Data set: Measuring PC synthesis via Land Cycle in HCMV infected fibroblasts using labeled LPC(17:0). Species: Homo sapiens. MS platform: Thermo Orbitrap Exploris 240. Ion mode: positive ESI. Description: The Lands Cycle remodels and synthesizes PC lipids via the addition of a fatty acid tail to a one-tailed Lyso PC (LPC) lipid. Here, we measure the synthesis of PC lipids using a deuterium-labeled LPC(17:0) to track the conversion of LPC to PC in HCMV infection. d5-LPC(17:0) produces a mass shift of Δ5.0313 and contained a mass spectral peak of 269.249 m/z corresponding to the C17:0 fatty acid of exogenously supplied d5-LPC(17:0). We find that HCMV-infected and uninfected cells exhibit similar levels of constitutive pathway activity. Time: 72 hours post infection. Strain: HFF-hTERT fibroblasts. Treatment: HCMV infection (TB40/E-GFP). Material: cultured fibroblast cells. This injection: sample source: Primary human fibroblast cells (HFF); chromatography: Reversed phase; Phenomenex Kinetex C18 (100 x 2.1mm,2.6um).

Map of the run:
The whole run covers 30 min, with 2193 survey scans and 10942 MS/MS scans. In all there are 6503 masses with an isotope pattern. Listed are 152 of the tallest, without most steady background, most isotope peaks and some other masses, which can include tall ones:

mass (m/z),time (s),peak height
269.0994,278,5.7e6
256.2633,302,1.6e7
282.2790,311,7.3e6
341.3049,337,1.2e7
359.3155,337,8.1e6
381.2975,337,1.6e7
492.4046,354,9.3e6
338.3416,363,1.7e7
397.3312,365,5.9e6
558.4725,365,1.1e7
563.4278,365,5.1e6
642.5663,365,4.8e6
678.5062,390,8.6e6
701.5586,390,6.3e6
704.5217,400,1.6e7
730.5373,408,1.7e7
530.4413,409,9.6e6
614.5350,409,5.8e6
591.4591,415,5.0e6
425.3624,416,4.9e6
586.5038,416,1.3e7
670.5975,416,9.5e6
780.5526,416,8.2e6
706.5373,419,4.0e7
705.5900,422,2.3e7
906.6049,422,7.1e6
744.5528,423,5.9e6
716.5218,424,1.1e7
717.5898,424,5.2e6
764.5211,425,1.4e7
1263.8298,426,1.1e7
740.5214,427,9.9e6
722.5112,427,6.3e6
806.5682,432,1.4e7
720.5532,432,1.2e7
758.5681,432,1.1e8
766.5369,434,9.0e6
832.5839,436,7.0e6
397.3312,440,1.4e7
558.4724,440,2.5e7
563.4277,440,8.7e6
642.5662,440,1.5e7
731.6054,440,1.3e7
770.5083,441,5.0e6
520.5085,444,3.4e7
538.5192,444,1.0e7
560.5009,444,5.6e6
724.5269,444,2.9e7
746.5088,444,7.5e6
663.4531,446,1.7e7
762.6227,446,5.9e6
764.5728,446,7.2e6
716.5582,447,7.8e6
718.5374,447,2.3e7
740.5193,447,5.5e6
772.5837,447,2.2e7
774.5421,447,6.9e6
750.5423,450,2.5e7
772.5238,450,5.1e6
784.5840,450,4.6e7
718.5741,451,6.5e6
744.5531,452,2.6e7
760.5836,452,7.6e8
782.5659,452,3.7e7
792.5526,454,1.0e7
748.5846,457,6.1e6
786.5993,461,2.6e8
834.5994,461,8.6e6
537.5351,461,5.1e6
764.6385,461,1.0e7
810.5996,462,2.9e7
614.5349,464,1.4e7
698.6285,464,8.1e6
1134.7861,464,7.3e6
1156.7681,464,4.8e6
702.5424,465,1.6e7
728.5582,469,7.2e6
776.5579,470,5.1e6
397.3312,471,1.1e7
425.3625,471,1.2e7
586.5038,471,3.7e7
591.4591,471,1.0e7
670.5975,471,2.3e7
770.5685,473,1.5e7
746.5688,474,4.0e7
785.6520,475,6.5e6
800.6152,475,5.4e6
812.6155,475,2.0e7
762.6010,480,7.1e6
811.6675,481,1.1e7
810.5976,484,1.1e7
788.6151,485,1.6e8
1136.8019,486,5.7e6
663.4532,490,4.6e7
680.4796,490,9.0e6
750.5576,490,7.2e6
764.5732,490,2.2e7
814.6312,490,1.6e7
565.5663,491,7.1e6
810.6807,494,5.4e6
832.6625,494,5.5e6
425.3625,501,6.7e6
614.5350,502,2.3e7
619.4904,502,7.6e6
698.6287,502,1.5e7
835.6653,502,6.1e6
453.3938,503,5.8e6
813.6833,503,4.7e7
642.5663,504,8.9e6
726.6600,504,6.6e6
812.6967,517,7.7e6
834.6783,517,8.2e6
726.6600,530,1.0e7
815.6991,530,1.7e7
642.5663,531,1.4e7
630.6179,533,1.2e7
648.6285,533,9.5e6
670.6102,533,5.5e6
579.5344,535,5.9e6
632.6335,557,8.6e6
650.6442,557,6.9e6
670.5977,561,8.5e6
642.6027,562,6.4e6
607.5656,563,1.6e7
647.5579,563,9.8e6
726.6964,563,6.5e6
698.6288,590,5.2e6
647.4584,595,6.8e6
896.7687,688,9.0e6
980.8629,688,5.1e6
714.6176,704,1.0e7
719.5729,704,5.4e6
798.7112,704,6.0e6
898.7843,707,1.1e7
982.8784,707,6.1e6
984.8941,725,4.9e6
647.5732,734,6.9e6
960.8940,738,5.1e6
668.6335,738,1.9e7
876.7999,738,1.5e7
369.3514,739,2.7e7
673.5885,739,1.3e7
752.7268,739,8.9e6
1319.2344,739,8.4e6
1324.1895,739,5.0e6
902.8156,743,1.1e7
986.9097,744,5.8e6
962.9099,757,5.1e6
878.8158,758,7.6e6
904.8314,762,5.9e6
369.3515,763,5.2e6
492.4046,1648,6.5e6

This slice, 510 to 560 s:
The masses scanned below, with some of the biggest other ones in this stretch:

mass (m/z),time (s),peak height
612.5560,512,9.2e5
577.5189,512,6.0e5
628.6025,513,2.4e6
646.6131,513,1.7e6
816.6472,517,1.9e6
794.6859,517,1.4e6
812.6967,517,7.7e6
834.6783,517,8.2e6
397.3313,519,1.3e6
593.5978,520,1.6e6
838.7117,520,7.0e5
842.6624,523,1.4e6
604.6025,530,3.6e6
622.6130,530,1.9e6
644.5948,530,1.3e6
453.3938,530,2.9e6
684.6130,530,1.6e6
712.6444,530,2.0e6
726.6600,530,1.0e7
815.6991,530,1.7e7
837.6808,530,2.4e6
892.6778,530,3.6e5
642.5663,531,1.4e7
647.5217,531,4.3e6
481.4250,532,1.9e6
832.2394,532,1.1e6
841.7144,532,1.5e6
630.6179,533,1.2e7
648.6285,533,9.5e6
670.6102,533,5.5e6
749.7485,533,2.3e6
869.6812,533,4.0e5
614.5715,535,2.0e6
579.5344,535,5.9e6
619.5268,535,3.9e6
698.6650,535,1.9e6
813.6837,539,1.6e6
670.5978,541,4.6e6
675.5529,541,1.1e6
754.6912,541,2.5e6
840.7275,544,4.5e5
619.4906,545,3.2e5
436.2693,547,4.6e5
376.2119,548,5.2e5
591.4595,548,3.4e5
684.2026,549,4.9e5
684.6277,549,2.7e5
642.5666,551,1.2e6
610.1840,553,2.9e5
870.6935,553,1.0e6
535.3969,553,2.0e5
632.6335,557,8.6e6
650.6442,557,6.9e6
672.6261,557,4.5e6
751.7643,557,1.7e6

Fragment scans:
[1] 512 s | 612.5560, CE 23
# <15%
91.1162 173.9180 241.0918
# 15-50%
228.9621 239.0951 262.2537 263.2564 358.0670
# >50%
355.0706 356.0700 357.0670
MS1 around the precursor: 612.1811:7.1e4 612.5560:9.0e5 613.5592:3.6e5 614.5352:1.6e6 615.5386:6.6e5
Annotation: Ion formula probably C37H74NO5+. Some main peaks are unassigned, so the spectrum may be mixed.

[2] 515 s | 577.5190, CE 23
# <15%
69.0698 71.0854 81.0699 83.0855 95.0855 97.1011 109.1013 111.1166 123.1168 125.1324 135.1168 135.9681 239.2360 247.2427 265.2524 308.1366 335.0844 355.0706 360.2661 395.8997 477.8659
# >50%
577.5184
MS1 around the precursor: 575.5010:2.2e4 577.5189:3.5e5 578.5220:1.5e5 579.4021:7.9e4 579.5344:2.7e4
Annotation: Ion C37H69O4+, likely [M+H-H2O]+ of C37H70O5; structure open. Confidence 0.89.
Assigned peaks:
- 69.0698: C5H9+
- 71.0854: C5H11+
- 81.0699: C6H9+
- 83.0855: C6H11+
- 95.0855: C7H11+
- 97.1011: C7H13+
- 109.1013: C8H13+
- 111.1166: C8H15+
- 123.1168: C9H15+
- 125.1324: C9H17+
- 135.1168: C10H15+
- 239.2360: C16H31O+
- 247.2427: C18H31+
- 265.2524: C18H33O+
- 577.5184: C37H69O4+ (precursor)

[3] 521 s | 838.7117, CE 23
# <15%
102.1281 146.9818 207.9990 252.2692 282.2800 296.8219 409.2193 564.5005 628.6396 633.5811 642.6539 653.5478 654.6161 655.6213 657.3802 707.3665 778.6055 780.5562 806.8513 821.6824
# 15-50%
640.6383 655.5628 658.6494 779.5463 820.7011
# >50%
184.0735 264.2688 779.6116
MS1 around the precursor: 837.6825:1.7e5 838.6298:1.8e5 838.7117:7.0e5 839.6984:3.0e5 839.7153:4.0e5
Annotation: Lipid: HexCer 18:1;O2/26:1 (C50H95NO8, [M+H]+).
Assigned peaks:
- 252.2692: C17H34N+
- 264.2688: C18H34N+
- 282.2800: C18H36NO+
- 628.6396: C43H82NO+
- 633.5811: C41H77O4+
- 640.6383: C44H82NO+
- 655.6213: C41H83O5+
- 658.6494: C44H84NO2+
- 820.7011: C50H94NO7+ (H2O lost)

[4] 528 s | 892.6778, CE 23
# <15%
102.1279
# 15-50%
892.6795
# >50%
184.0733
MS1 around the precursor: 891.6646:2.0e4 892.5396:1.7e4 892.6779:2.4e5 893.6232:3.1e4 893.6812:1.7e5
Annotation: Likely the lipid PC 44:5 (C52H94NO8P, [M+H]+). Confidence 0.87.
Assigned peaks:
- 184.0733: C5H15NO4P+
- 892.6795: C52H95NO8P+ (precursor)

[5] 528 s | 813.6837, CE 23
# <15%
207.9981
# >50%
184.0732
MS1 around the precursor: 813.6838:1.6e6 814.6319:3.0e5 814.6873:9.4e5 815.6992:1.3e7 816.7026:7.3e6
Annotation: Ion C47H94N2O6P+, likely [M+H]+ of C47H93N2O6P; structure open. Confidence 0.98.
Assigned peaks:
- 184.0732: C5H15NO4P+

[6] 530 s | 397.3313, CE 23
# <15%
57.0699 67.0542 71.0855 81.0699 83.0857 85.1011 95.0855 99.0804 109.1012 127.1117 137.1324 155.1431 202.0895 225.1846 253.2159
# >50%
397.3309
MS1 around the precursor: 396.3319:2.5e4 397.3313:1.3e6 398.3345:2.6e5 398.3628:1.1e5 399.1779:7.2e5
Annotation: Ion formula C24H45O4+; adduct and structure open. Confidence 0.99.
Assigned peaks:
- 57.0699: C4H9+
- 67.0542: C5H7+
- 71.0855: C5H11+
- 81.0699: C6H9+
- 83.0857: C6H11+
- 85.1011: C6H13+
- 95.0855: C7H11+
- 99.0804: C6H11O+
- 109.1012: C8H13+
- 127.1117: C8H15O+
- 137.1324: C10H17+
- 155.1431: C10H19O+
- 225.1846: C14H25O2+
- 253.2159: C16H29O2+
- 397.3309: C24H45O4+ (precursor)
Ranked candidates for C24H46O5 [M+H-H2O]+:
- [2-(hydroxymethyl)-2-(octanoyloxymethyl)butyl] decanoate, CCCCCCCCCC(=O)OCC(CC)(CO)COC(=O)CCCCCCC (0.18)
- something else (0.82)

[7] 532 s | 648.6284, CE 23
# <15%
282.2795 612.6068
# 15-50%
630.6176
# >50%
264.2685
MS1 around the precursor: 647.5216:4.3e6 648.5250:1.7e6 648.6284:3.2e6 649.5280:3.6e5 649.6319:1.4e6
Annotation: Ion C42H82NO3+, likely [M+H]+ of C42H81NO3; structure open. Confidence 0.96. Likely class: Sphingolipids.
Assigned peaks:
- 264.2685: C18H34N+
- 282.2795: C18H36NO+
- 612.6068: C42H78NO+ (2 H2O lost)
- 630.6176: C42H80NO2+ (H2O lost)

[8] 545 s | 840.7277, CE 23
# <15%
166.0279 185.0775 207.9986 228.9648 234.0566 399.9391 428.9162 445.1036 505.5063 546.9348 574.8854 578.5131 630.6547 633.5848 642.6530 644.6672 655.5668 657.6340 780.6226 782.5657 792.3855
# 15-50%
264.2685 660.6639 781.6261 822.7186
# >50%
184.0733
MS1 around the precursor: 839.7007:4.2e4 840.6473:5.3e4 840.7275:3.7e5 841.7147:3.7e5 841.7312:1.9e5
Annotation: The fragments point to hexosylceramide: HexCer 18:1;O2/26:0, C50H97NO8, [M+H]+.
Assigned peaks:
- 264.2685: C18H34N+
- 642.6530: C44H84NO+
- 660.6639: C44H86NO2+
- 822.7186: C50H96NO7+ (H2O lost)

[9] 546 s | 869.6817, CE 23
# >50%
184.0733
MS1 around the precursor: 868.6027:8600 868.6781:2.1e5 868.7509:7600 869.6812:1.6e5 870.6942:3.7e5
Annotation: Likely the lipid PC 42:3 (C50H94NO8P, [M+H]+). The selected precursor is its M+1 isotope peak. Confidence 0.78.

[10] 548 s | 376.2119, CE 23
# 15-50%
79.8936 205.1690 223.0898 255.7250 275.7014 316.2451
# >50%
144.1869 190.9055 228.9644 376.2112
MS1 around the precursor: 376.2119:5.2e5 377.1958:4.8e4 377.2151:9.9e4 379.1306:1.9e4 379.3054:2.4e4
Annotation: Ion formula probably C21H30NO5+. This scan alone may not settle the call. Some main peaks are unassigned, so the spectrum may be mixed.

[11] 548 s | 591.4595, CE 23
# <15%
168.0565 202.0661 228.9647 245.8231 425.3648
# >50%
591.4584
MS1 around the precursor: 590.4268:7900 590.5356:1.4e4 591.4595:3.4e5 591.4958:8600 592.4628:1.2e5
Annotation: Ion formula C34H64NaO6+; adduct and structure open. This ion alone may not settle the call.

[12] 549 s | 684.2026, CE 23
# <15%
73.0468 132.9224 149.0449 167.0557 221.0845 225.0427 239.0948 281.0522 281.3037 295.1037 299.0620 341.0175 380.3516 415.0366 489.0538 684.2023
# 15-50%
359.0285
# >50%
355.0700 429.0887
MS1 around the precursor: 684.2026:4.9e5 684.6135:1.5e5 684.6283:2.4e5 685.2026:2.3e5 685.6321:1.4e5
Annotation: Reads as siloxane background ion. Confidence 0.95.

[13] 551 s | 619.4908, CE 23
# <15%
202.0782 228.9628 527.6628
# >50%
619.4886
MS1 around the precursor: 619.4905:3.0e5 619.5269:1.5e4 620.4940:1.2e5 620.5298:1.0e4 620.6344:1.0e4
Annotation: Ion formula C36H68NaO6+; adduct and structure open. This ion alone may not settle the call.

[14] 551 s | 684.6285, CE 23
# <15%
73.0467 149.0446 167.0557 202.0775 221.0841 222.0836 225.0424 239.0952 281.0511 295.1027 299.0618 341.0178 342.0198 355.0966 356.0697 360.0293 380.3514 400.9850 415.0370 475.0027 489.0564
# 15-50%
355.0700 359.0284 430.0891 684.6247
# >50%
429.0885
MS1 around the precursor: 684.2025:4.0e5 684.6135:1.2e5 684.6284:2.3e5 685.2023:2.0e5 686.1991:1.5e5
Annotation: Reads as siloxane background ion. Confidence 0.95. The spectrum may be mixed.

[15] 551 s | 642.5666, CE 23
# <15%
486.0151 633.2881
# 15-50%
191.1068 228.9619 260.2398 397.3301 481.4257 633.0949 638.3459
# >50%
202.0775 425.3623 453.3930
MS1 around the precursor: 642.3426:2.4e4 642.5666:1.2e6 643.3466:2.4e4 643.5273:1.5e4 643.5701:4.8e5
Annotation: Ion formula C38H76NO6+; adduct and structure open. Confidence 0.98.
Assigned peaks:
- 191.1068: C12H15O2+
- 397.3301: C24H45O4+
- 425.3623: C26H49O4+
- 453.3930: C28H53O4+
- 481.4257: C30H57O4+

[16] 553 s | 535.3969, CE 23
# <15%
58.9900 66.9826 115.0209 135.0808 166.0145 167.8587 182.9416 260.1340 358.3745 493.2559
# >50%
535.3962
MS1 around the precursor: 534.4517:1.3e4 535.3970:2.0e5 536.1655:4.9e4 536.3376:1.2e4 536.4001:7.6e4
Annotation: Ion formula probably C30H56NaO6+. This ion alone may not settle the call.

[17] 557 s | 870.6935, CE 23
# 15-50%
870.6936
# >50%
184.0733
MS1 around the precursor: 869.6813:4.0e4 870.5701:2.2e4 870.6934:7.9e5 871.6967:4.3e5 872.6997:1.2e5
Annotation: Lipid PC 42:2 (C50H96NO8P, [M+H]+); chains and positions are not fixed. This scan alone may not settle the call. Confidence 0.92.
Assigned peaks:
- 184.0733: C5H15NO4P+
- 870.6936: C50H97NO8P+ (precursor)

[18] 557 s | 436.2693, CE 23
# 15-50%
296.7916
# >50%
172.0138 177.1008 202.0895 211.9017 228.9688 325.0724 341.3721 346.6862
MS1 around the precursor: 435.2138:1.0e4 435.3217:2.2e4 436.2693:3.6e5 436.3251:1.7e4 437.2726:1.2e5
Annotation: Ion formula probably C24H38NO6+. This scan alone may not settle the call. Some main peaks are unassigned, so the spectrum may be mixed.

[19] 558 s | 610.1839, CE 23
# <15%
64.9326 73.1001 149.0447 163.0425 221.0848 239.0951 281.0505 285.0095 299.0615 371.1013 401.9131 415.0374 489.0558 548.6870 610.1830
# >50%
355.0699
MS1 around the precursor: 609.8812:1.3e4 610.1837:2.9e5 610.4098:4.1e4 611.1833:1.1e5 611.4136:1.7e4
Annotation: Reads as siloxane background ion. Confidence 0.95.

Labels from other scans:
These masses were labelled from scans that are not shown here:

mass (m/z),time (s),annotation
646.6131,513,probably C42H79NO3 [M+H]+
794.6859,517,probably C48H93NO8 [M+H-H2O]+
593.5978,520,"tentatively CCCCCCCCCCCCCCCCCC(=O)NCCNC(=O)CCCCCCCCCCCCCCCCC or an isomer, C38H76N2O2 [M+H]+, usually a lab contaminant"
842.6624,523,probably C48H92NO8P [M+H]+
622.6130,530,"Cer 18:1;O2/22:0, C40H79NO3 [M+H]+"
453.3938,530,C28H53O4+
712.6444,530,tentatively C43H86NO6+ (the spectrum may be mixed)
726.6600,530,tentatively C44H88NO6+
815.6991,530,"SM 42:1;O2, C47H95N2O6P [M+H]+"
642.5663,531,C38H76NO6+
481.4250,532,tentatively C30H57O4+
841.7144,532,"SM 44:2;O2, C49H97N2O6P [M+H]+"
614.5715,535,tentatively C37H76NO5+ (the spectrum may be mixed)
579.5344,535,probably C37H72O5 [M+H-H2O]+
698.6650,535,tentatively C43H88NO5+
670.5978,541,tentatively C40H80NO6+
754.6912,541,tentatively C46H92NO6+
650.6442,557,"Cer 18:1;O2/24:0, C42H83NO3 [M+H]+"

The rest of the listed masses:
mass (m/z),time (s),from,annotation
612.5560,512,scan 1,tentatively C37H74NO5+ (the spectrum may be mixed)
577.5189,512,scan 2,probably C37H70O5 [M+H-H2O]+
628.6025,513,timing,probably [M+H-H2O]+ of the molecule that gives 646.6131 (C42H79NO3)
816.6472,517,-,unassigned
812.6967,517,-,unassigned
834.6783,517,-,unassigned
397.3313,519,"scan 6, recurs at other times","C24H45O4+ (perhaps background, or a peak's tail)"
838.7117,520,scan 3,"HexCer 18:1;O2/26:1, C50H95NO8 [M+H]+"
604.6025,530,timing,probably [M+H-H2O]+ of the molecule that gives 622.6130 (Cer 18:1;O2/22:0)
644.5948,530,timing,probably [M+Na]+ of the molecule that gives 622.6130 (Cer 18:1;O2/22:0)
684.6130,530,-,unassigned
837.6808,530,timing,probably [M+Na]+ of the molecule that gives 815.6991 (SM 42:1;O2)
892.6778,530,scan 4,"likely PC 44:5, C52H94NO8P [M+H]+"
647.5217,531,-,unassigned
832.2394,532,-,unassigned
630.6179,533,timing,probably [M+H-H2O]+ of the molecule that gives 648.6285 (C42H81NO3)
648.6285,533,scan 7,probably C42H81NO3 [M+H]+
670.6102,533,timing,probably [M+Na]+ of the molecule that gives 648.6285 (C42H81NO3)
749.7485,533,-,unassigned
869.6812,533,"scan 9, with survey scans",probably an isotope peak of 868.6779
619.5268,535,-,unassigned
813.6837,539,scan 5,probably C47H93N2O6P [M+H]+
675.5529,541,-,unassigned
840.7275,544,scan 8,"HexCer 18:1;O2/26:0, C50H97NO8 [M+H]+"
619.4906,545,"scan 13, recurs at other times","probably C36H68NaO6+ (perhaps background, or a peak's tail)"
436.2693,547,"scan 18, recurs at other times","tentatively C24H38NO6+ (the spectrum may be mixed) (perhaps background, or a peak's tail)"
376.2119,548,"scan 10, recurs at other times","tentatively C21H30NO5+ (the spectrum may be mixed) (perhaps background, or a peak's tail)"
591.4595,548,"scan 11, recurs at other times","probably C34H64NaO6+ (perhaps background, or a peak's tail)"
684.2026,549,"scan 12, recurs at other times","probably a siloxane background ion (perhaps background, or a peak's tail)"
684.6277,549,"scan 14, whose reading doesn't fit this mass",unassigned
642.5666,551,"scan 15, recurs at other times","C38H76NO6+ (perhaps background, or a peak's tail)"
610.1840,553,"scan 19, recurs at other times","probably a siloxane background ion (perhaps background, or a peak's tail)"
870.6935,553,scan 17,"likely PC 42:2, C50H96NO8P [M+H]+"
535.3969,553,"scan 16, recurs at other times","tentatively C30H56NaO6+ (perhaps background, or a peak's tail)"
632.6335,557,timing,probably [M+H-H2O]+ of the molecule that gives 650.6442 (Cer 18:1;O2/24:0)
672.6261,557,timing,probably [M+Na]+ of the molecule that gives 650.6442 (Cer 18:1;O2/24:0)
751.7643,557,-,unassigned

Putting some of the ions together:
- At 513 s, 2 masses probably come from one molecule, C42H79NO3: 646.6131 [M+H]+ and 628.6025 [M+H-H2O]+.
- At 530 s, 3 masses probably come from one molecule, Cer 18:1;O2/22:0 (C40H79NO3): 622.6130 [M+H]+, 644.5948 [M+Na]+ and 604.6025 [M+H-H2O]+.
- At 530 s, 2 masses probably come from one molecule, SM 42:1;O2 (C47H95N2O6P): 815.6991 [M+H]+ and 837.6808 [M+Na]+.
- At 533 s, 3 masses probably come from one molecule, C42H81NO3: 648.6285 [M+H]+, 670.6102 [M+Na]+ and 630.6179 [M+H-H2O]+.
- At 557 s, 3 masses probably come from one molecule, Cer 18:1;O2/24:0 (C42H83NO3): 650.6442 [M+H]+, 672.6261 [M+Na]+ and 632.6335 [M+H-H2O]+.